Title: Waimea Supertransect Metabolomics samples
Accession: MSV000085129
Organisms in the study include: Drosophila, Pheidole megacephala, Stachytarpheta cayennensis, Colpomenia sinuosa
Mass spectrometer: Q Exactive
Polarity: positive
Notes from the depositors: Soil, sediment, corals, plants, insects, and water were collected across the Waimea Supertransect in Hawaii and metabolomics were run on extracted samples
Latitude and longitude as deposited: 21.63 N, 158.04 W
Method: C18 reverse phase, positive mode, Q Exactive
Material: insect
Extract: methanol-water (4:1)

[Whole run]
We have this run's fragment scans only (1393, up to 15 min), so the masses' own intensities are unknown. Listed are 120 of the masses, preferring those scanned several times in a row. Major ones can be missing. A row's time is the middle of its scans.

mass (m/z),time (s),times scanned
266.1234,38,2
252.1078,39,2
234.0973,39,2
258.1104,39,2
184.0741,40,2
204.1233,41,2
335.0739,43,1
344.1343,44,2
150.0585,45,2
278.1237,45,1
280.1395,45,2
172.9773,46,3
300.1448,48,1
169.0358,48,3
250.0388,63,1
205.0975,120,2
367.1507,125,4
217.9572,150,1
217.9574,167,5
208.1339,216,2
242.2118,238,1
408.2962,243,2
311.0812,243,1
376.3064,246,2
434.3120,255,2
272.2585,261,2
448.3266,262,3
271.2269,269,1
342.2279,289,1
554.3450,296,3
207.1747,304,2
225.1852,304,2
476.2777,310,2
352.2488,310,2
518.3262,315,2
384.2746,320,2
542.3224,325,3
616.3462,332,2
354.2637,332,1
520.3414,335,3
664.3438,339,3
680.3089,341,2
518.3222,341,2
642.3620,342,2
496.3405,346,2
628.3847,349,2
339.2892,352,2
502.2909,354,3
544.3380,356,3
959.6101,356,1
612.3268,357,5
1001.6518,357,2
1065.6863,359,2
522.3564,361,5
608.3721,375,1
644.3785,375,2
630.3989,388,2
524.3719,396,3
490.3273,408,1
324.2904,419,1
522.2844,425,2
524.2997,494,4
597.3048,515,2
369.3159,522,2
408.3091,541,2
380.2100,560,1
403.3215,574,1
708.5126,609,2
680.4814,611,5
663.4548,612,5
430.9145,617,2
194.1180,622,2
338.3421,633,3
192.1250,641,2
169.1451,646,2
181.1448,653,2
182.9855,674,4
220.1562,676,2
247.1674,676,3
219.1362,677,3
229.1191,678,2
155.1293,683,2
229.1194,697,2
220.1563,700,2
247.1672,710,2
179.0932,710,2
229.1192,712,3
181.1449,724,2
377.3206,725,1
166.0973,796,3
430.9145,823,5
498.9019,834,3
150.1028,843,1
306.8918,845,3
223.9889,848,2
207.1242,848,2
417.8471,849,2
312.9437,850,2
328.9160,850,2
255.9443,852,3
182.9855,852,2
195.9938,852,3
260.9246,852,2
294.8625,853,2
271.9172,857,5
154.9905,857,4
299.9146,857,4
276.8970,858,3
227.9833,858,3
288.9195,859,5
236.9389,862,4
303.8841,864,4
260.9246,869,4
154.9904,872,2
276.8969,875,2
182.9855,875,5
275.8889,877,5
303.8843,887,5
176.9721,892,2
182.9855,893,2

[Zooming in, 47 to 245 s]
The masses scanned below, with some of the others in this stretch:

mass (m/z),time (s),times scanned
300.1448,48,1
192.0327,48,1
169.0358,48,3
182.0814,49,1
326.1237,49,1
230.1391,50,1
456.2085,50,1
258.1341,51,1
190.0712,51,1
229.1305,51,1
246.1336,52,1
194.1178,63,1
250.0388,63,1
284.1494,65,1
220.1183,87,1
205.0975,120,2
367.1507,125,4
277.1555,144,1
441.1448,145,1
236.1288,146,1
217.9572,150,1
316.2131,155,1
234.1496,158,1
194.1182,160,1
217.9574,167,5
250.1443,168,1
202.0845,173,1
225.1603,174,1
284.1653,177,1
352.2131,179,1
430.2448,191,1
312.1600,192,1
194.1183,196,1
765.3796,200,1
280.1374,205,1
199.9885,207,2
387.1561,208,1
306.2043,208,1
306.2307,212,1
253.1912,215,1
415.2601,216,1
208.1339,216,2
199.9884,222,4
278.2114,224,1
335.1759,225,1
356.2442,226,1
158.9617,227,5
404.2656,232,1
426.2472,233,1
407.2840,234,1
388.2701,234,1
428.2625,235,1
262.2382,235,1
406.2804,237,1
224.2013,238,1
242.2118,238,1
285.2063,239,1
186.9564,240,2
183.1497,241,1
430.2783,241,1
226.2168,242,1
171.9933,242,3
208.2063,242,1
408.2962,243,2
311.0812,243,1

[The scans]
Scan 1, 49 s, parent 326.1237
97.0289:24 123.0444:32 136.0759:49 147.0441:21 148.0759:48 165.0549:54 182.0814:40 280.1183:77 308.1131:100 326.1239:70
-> Composition C15H20NO7+; not identified further. (p = 1.00).
Peak formulas, by exact mass:
326.1239 = C15H20NO7+ (precursor)
308.1131 = C15H18NO6+ (H2O lost)
280.1183 = C14H18NO5+ (CH2O2 lost)
182.0814 = C9H12NO3+
165.0549 = C9H9O3+
148.0759 = C9H10NO+
147.0441 = C9H7O2+
136.0759 = C8H10NO+
123.0444 = C7H7O2+
97.0289 = C5H5O2+

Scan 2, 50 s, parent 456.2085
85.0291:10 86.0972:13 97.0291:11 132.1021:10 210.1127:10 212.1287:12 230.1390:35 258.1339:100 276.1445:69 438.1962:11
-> Composition C18H34NO12+; not identified further. (p = 1.00).
Peak formulas, by exact mass:
276.1445 = C12H22NO6+
258.1339 = C12H20NO5+
230.1390 = C11H20NO4+
212.1287 = C11H18NO3+
210.1127 = C11H16NO3+
132.1021 = C6H14NO2+
97.0291 = C5H5O2+
86.0972 = C5H12N+
85.0291 = C4H5O2+

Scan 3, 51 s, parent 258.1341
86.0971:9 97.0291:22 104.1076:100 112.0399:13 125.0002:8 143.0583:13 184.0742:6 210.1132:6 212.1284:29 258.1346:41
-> Composition C12H20NO5+; not identified further. (p = 0.94). Class: Carboxylic acids and derivatives. This scan alone may not settle the call.
Peak formulas, by exact mass:
258.1346 = C12H20NO5+ (precursor)
212.1284 = C11H18NO3+ (CH2O2 lost)
210.1132 = C11H16NO3+ (CH4O2 lost)
112.0399 = C5H6NO2+
104.1076 = C5H14NO+
97.0291 = C5H5O2+
86.0971 = C5H12N+

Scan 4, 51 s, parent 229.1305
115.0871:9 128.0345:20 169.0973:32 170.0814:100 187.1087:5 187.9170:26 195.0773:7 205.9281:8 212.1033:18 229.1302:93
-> C9H17N4O3+; most likely C9H16N4O3 as [M+H]+. No structure assigned. (p = 0.90). Class: Carboxylic acids and derivatives.
Peak formulas, by exact mass:
229.1302 = C9H17N4O3+ (precursor)
212.1033 = C9H14N3O3+ (NH3 lost)
187.1087 = C8H15N2O3+ (CH2N2 lost)
170.0814 = C8H12NO3+ (CH5N3 lost)
169.0973 = C8H13N2O2+ (CH4N2O lost)
128.0345 = C5H6NO3+
115.0871 = C5H11N2O+

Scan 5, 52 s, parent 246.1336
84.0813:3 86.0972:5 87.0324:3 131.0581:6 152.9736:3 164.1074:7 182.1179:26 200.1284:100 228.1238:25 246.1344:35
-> C11H20NO5+; most likely C11H19NO5 as [M+H]+. No structure assigned. (p = 0.93).
Peak formulas, by exact mass:
246.1344 = C11H20NO5+ (precursor)
228.1238 = C11H18NO4+ (H2O lost)
200.1284 = C10H18NO3+ (CH2O2 lost)
182.1179 = C10H16NO2+ (CH2O2 + H2O lost)
164.1074 = C10H14NO+
86.0972 = C5H12N+

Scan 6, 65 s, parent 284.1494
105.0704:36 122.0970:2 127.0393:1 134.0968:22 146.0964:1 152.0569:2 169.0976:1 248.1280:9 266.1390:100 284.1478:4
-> C14H22NO5+; most likely C14H21NO5 as [M+H]+. No structure assigned. (p = 0.98).
Ranked candidates for C14H21NO5 [M+H]+:
3,4,5,6-tetrahydroxy-2-(2-phenylethylamino)hexanal, O=CC(NCCc1ccccc1)C(O)C(O)C(O)CO, p=14%
OCC1OC(O)(CNCCc2ccccc2)C(O)C1O (in silico), p=5%
OC1COC(O)(CNCCc2ccccc2)C(O)C1O (in silico), p=5%
OCC1(O)OC(CNCCc2ccccc2)C(O)C1O, p=3%
something else, p=73%
Peak formulas, by exact mass:
284.1478 = C14H22NO5+ (precursor)
266.1390 = C14H20NO4+ (H2O lost)
134.0968 = C9H12N+
105.0704 = C8H9+

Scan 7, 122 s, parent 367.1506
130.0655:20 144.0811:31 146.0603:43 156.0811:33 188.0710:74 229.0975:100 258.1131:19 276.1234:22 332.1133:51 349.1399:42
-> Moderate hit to 1-beta-D-Glucopyranosyl-L-tryptophan, NC(Cc1cn(C2OC(CO)C(O)C(O)C2O)c2ccccc12)C(=O)O; C17H22N2O7 as [M+H]+. The formula is firmer than the structure.
Peak formulas, by exact mass:
332.1133 = C17H18NO6+ (H2O + NH3 lost)
276.1234 = C15H18NO4+ (C2H5NO3 lost)
258.1131 = C15H16NO3+
229.0975 = C13H13N2O2+
188.0710 = C11H10NO2+
156.0811 = C11H10N+
146.0603 = C9H8NO+
144.0811 = C10H10N+
130.0655 = C9H8N+

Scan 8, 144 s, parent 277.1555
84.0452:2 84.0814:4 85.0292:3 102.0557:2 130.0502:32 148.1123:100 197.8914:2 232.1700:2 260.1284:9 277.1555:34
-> C15H21N2O3+; most likely C15H20N2O3 as [M+H]+. No structure assigned. (p = 0.87).
Ranked candidates for C15H20N2O3 [M+H]+:
NC(CCC(=O)Nc1cccc2c1CCCC2)C(=O)O (in silico), p=13%
NC(CCC(=O)Nc1ccc2c(c1)CCCC2)C(=O)O (in silico), p=4%
something else, p=83%
Peak formulas, by exact mass:
277.1555 = C15H21N2O3+ (precursor)
260.1284 = C15H18NO3+ (NH3 lost)
148.1123 = C10H14N+
130.0502 = C5H8NO3+
84.0814 = C5H10N+

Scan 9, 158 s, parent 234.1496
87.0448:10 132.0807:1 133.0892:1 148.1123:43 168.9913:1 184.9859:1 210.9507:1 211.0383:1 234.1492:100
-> Best ion formula, uncertain: C14H20NO2+. (p = 0.73).
Peak formulas, by exact mass:
234.1492 = C14H20NO2+ (precursor)
148.1123 = C10H14N+ (C4H6O2 lost)
87.0448 = C4H7O2+

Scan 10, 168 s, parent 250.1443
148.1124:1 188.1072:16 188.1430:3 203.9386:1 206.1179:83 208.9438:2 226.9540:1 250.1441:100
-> Composition C14H20NO3+; not identified further. (p = 0.99).
Peak formulas, by exact mass:
250.1441 = C14H20NO3+ (precursor)
206.1179 = C12H16NO2+ (C2H4O lost)
188.1072 = C12H14NO+ (C2H6O2 lost)

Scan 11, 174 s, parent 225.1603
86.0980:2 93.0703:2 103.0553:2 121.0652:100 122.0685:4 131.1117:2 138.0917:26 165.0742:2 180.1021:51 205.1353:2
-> Composition C12H21N2O2+; not identified further. (p = 1.00).
Ranked candidates for C12H17NO2 [M+NH4]+:
C4 0 N-Acyl Tyramine, CCCC(=O)NCCc1ccc(O)cc1, p=27%
something else, p=73%
Peak formulas, by exact mass:
180.1021 = C10H14NO2+ (C2H7N lost)
138.0917 = C8H12NO+ (C4H9NO lost)
121.0652 = C8H9O+

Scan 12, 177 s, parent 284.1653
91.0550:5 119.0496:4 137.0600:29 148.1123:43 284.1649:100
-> Composition C18H22NO2+; not identified further. (p = 1.00).
Peak formulas, by exact mass:
284.1649 = C18H22NO2+ (precursor)
148.1123 = C10H14N+
137.0600 = C8H9O2+
119.0496 = C8H7O+
91.0550 = C7H7+

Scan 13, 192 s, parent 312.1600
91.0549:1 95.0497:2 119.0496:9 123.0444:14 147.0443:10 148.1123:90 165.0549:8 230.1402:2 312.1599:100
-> Composition C19H22NO3+; not identified further. (p = 0.98).
Peak formulas, by exact mass:
312.1599 = C19H22NO3+ (precursor)
165.0549 = C9H9O3+
148.1123 = C10H14N+
147.0443 = C9H7O2+
123.0444 = C7H7O2+
119.0496 = C8H7O+

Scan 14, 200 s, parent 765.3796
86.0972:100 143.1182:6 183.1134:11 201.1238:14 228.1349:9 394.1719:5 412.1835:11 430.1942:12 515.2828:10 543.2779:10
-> C34H53N8O12+; most likely C34H52N8O12 as [M+H]+. No structure assigned. (p = 0.95).
Peak formulas, by exact mass:
394.1719 = C16H28NO10+
228.1349 = C10H18N3O3+
201.1238 = C9H17N2O3+
183.1134 = C9H15N2O2+
143.1182 = C7H15N2O+
86.0972 = C5H12N+

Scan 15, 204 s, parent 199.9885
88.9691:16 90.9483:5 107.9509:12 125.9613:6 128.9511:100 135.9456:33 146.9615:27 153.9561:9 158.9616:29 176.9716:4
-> Reads as inorganic or metal-containing ion. (p = 0.80)

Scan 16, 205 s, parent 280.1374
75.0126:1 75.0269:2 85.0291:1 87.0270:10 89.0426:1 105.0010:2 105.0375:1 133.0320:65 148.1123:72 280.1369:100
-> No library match. Ranked ion formulas (unconfirmed): C15H22NO2S+, score 0.84. If right, neutral C15H21NO2S, [M+H]+. Assuming C15H22NO2S+: assigned product ions: 148.1123 C10H14N+, 133.0320 C5H9O2S+, 87.0270 C4H7S+.

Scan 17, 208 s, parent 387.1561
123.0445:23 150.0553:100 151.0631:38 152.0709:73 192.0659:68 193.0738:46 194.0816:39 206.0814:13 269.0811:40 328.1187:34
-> [M+H]+ of C20H22N2O6; a weak lead is N-Acetyldopamine dimer-3, CC(=O)NCCc1ccc2c(c1)OC(NC(C)=O)C(c1ccc(O)c(O)c1)O2 or something close to it. (p = 0.52).
Ranked candidates for C20H22N2O6 [M+H]+:
N-Acetyldopamine dimer-3, CC(=O)NCCc1ccc2c(c1)OC(NC(C)=O)C(c1ccc(O)c(O)c1)O2, p=38%
N-Acetyldopamine dimer-1, CC(=O)NCCc1ccc2c(c1)OC(c1ccc(O)c(O)c1)C(NC(C)=O)O2, p=35%
something else, p=27%
Peak formulas, by exact mass:
328.1187 = C18H18NO5+ (C2H5NO lost)
269.0811 = C16H13O4+
206.0814 = C11H12NO3+
194.0816 = C10H12NO3+
193.0738 = C10H11NO3+•
192.0659 = C10H10NO3+
152.0709 = C8H10NO2+
151.0631 = C8H9NO2+•
150.0553 = C8H8NO2+
123.0445 = C7H7O2+

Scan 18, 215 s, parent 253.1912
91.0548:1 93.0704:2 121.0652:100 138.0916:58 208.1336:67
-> Composition C14H25N2O2+; not identified further. (p = 1.00).
Peak formulas, by exact mass:
208.1336 = C12H18NO2+ (C2H7N lost)
138.0916 = C8H12NO+
121.0652 = C8H9O+

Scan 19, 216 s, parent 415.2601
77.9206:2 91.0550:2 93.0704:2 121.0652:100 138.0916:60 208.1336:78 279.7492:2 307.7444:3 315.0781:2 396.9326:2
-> Composition C24H35N2O4+; not identified further. (p = 1.00). Class: Phenols.
Peak formulas, by exact mass:
208.1336 = C12H18NO2+
138.0916 = C8H12NO+
121.0652 = C8H9O+

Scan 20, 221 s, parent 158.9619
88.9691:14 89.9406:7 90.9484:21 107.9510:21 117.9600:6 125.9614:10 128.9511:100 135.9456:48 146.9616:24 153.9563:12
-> Reads as salt cluster ion. (p = 0.80)

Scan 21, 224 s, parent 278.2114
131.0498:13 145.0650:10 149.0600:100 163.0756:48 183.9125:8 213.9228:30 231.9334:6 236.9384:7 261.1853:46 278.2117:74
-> Composition C17H28NO2+; not identified further. (p = 0.99).
Peak formulas, by exact mass:
278.2117 = C17H28NO2+ (precursor)
261.1853 = C17H25O2+ (NH3 lost)
163.0756 = C10H11O2+
149.0600 = C9H9O2+
145.0650 = C10H9O+
131.0498 = C9H7O+

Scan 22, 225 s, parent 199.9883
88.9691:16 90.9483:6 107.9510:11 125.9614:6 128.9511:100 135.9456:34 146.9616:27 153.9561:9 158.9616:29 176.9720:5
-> Reads as inorganic or metal-containing ion. (p = 0.80)

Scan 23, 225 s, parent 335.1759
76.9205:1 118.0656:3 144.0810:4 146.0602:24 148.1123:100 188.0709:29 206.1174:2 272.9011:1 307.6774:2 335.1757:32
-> Composition C21H23N2O2+; not identified further. (p = 0.99).
Peak formulas, by exact mass:
335.1757 = C21H23N2O2+ (precursor)
188.0709 = C11H10NO2+
148.1123 = C10H14N+
146.0602 = C9H8NO+
144.0810 = C10H10N+

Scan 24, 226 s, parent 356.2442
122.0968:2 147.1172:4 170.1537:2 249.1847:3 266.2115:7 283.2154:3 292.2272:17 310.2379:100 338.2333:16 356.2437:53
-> Best ion formula, uncertain: C19H34NO5+. (p = 0.51).
Peak formulas, by exact mass:
356.2437 = C19H34NO5+ (precursor)
338.2333 = C19H32NO4+ (H2O lost)
310.2379 = C18H32NO3+ (CH2O2 lost)
292.2272 = C18H30NO2+ (CH2O2 + H2O lost)
266.2115 = C16H28NO2+ (C3H6O3 lost)

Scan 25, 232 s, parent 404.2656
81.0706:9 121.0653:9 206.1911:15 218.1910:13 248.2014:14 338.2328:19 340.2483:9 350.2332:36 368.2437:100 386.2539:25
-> C20H38NO7+; most likely C20H37NO7 as [M+H]+. No structure assigned. (p = 0.90).
Peak formulas, by exact mass:
386.2539 = C20H36NO6+ (H2O lost)
368.2437 = C20H34NO5+ (2 H2O lost)
350.2332 = C20H32NO4+ (3 H2O lost)
340.2483 = C19H34NO4+ (CH2O2 + H2O lost)
338.2328 = C19H32NO4+
218.1910 = C15H24N+
206.1911 = C14H24N+
121.0653 = C8H9O+
81.0706 = C6H9+

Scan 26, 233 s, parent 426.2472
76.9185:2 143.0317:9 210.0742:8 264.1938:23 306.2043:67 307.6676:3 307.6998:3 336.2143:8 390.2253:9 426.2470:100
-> Elutes with scan 25, and together they fit one molecule, C20H37NO7, as [M+H]+ there and [M+Na]+ here. That would make the ion C20H37NNaO7+.
Peak formulas, by exact mass:
426.2470 = C20H37NNaO7+ (precursor)
306.2043 = C16H29NNaO3+
264.1938 = C14H27NNaO2+
210.0742 = C8H13NNaO4+
143.0317 = C4H8NaO4+

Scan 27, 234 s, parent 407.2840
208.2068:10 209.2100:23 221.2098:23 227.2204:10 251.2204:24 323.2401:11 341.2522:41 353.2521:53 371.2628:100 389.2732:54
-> Best ion formula, uncertain: C20H40NO7+. The selected precursor is its M+1 isotope peak.

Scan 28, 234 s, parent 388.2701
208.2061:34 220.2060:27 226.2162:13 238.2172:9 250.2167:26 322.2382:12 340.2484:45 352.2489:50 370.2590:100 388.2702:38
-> Composition C20H38NO6+; not identified further. (p = 0.99).
Peak formulas, by exact mass:
388.2702 = C20H38NO6+ (precursor)
370.2590 = C20H36NO5+ (H2O lost)
352.2489 = C20H34NO4+ (2 H2O lost)
340.2484 = C19H34NO4+ (CH4O2 lost)
322.2382 = C19H32NO3+
250.2167 = C16H28NO+
238.2172 = C15H28NO+
220.2060 = C15H26N+
208.2061 = C14H26N+

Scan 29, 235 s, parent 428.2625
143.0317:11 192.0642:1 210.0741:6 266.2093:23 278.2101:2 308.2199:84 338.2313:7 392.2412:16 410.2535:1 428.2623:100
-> C20H39NNaO7+; most likely C20H39NO7 as [M+Na]+. No structure assigned. (p = 0.97).
Peak formulas, by exact mass:
428.2623 = C20H39NNaO7+ (precursor)
338.2313 = C17H33NNaO4+ (C3H6O3 lost)
308.2199 = C16H31NNaO3+
266.2093 = C14H29NNaO2+
210.0741 = C8H13NNaO4+
143.0317 = C4H8NaO4+

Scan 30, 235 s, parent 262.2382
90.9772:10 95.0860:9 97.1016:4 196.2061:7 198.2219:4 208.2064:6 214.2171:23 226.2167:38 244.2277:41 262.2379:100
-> C14H32NO3+; most likely C14H31NO3 as [M+H]+. No structure assigned. (p = 0.93).
Peak formulas, by exact mass:
262.2379 = C14H32NO3+ (precursor)
244.2277 = C14H30NO2+ (H2O lost)
226.2167 = C14H28NO+ (2 H2O lost)
214.2171 = C13H28NO+ (CH4O2 lost)
208.2064 = C14H26N+ (3 H2O lost)
198.2219 = C13H28N+ (CH2O2 + H2O lost)
196.2061 = C13H26N+
97.1016 = C7H13+
95.0860 = C7H11+

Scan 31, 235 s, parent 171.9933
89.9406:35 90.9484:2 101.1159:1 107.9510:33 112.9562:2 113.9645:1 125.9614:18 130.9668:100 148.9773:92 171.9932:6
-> Reads as inorganic or metal-containing ion. (p = 0.80)

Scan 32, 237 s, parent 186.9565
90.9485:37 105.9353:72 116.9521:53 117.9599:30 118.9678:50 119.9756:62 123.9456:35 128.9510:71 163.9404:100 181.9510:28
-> Reads as inorganic or metal-containing ion. (p = 0.80)

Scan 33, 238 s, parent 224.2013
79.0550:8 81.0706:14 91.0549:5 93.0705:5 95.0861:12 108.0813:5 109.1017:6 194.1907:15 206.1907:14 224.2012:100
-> Composition C14H26NO+; not identified further. (p = 0.97).
Peak formulas, by exact mass:
224.2012 = C14H26NO+ (precursor)
206.1907 = C14H24N+ (H2O lost)
194.1907 = C13H24N+ (CH2O lost)
109.1017 = C8H13+
108.0813 = C7H10N+
95.0861 = C7H11+
93.0705 = C7H9+
91.0549 = C7H7+
81.0706 = C6H9+
79.0550 = C6H7+

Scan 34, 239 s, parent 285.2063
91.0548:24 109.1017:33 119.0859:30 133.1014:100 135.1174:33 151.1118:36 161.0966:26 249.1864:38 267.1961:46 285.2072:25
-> Composition C16H29O4+; not identified further. (p = 0.99).
Peak formulas, by exact mass:
285.2072 = C16H29O4+ (precursor)
267.1961 = C16H27O3+ (H2O lost)
249.1864 = C16H25O2+ (2 H2O lost)
151.1118 = C10H15O+
135.1174 = C10H15+
133.1014 = C10H13+
119.0859 = C9H11+
109.1017 = C8H13+
91.0548 = C7H7+

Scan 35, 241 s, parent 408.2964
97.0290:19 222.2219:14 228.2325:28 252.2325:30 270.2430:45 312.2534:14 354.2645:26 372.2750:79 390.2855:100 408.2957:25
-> C20H42NO7+; most likely C20H41NO7 as [M+H]+. No structure assigned. (p = 0.99).
Ranked candidates for C20H41NO7 [M+H]+:
CCCCCCCCCCCC(O)C(CO)NC(C=O)C(O)C(O)C(O)CO (in silico), p=10%
something else, p=90%
Peak formulas, by exact mass:
408.2957 = C20H42NO7+ (precursor)
390.2855 = C20H40NO6+ (H2O lost)
372.2750 = C20H38NO5+ (2 H2O lost)
354.2645 = C20H36NO4+ (3 H2O lost)
312.2534 = C18H34NO3+
270.2430 = C16H32NO2+
228.2325 = C14H30NO+
222.2219 = C15H28N+
97.0290 = C5H5O2+

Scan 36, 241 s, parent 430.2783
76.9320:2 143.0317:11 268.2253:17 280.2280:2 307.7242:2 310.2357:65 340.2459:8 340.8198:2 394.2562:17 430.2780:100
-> Elutes with scan 35, and together they fit one molecule, C20H41NO7, as [M+H]+ there and [M+Na]+ here. That would make the ion C20H41NNaO7+.
Peak formulas, by exact mass:
430.2780 = C20H41NNaO7+ (precursor)
340.2459 = C17H35NNaO4+ (C3H6O3 lost)
310.2357 = C16H33NNaO3+
268.2253 = C14H31NNaO2+
143.0317 = C4H8NaO4+

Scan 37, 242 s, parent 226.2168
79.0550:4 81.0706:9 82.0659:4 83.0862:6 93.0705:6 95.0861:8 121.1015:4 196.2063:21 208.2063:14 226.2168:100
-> Composition C14H28NO+; not identified further. (p = 1.00).
Peak formulas, by exact mass:
226.2168 = C14H28NO+ (precursor)
208.2063 = C14H26N+ (H2O lost)
196.2063 = C13H26N+ (CH2O lost)
121.1015 = C9H13+
95.0861 = C7H11+
93.0705 = C7H9+
83.0862 = C6H11+
82.0659 = C5H8N+
81.0706 = C6H9+
79.0550 = C6H7+

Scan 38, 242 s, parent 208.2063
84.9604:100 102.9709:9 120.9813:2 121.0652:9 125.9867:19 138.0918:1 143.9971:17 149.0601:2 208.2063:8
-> Composition C14H26N+; not identified further. This ion alone may not settle the call. Some main peaks are unassigned, so the spectrum may be mixed.

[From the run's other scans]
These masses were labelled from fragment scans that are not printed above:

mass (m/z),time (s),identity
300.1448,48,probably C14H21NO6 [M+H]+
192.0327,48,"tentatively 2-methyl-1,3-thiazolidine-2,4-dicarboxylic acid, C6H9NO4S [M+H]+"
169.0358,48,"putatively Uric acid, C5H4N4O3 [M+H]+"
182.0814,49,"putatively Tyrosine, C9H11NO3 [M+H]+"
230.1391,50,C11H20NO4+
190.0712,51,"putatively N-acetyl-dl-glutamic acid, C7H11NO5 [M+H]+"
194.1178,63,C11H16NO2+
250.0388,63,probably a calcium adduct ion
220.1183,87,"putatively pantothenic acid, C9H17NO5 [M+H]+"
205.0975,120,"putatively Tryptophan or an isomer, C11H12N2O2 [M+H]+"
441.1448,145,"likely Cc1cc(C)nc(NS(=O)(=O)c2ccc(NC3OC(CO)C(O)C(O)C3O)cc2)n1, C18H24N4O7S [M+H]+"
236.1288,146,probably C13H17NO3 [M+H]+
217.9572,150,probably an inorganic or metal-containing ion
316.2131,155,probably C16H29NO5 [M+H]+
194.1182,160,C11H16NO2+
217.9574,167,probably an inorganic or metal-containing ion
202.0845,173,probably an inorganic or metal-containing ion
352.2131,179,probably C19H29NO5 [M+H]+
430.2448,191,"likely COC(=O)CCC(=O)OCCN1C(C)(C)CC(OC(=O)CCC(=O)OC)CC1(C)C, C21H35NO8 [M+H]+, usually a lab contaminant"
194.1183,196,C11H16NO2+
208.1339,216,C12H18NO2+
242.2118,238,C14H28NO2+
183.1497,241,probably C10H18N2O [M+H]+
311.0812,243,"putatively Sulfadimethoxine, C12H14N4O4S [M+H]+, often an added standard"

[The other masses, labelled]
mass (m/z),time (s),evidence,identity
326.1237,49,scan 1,C15H20NO7+
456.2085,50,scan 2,C18H34NO12+
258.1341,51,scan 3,probably C12H20NO5+
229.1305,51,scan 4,probably C9H16N4O3 [M+H]+
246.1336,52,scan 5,probably C11H19NO5 [M+H]+
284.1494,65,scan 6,probably C14H21NO5 [M+H]+
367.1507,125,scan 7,"tentatively 1-beta-D-Glucopyranosyl-L-tryptophan or an isomer, C17H22N2O7 [M+H]+"
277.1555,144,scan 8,probably C15H20N2O3 [M+H]+
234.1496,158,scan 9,tentatively C14H20NO2+
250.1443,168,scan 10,C14H20NO3+
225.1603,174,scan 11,C12H21N2O2+
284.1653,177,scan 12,C18H22NO2+
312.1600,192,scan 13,C19H22NO3+
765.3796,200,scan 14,probably C34H52N8O12 [M+H]+
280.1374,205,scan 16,unassigned
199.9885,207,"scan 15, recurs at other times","probably an inorganic or metal-containing ion (perhaps background, or a peak's tail)"
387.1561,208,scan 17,"tentatively N-Acetyldopamine dimer-3 or an isomer, C20H22N2O6 [M+H]+"
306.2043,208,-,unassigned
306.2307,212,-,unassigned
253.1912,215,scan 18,C14H25N2O2+
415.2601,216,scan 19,C24H35N2O4+
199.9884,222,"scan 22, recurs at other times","probably an inorganic or metal-containing ion (perhaps background, or a peak's tail)"
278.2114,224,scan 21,C17H28NO2+
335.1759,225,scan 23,C21H23N2O2+
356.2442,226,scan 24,tentatively C19H34NO5+
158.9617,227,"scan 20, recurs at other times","probably a salt cluster ion (perhaps background, or a peak's tail)"
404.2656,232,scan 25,probably C20H37NO7 [M+H]+
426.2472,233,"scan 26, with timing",probably [M+Na]+ of the molecule that gives 404.2656 (C20H37NO7)
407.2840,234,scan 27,perhaps an isotope peak of C20H40NO7+
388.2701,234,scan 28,C20H38NO6+
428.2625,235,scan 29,probably C20H39NO7 [M+Na]+
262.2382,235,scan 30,probably C14H31NO3 [M+H]+
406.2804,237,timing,probably [M+H]+ of the molecule that gives 428.2625 (C20H39NO7)
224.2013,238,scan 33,C14H26NO+
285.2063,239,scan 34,C16H29O4+
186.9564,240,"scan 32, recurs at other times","probably an inorganic or metal-containing ion (perhaps background, or a peak's tail)"
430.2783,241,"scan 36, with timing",probably [M+Na]+ of the molecule that gives 408.2962 (C20H41NO7)
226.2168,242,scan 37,C14H28NO+
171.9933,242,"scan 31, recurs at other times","probably an inorganic or metal-containing ion (perhaps background, or a peak's tail)"
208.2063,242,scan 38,probably C14H26N+ (the spectrum may be mixed)
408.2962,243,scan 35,probably C20H41NO7 [M+H]+

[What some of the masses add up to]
- At 232 s, 2 masses probably come from one molecule, C20H37NO7: 404.2656 [M+H]+ and 426.2472 [M+Na]+.
- At 235 s, 2 masses probably come from one molecule, C20H39NO7: 428.2625 [M+Na]+ and 406.2804 [M+H]+.
- At 243 s, 2 masses probably come from one molecule, C20H41NO7: 408.2962 [M+H]+ and 430.2783 [M+Na]+.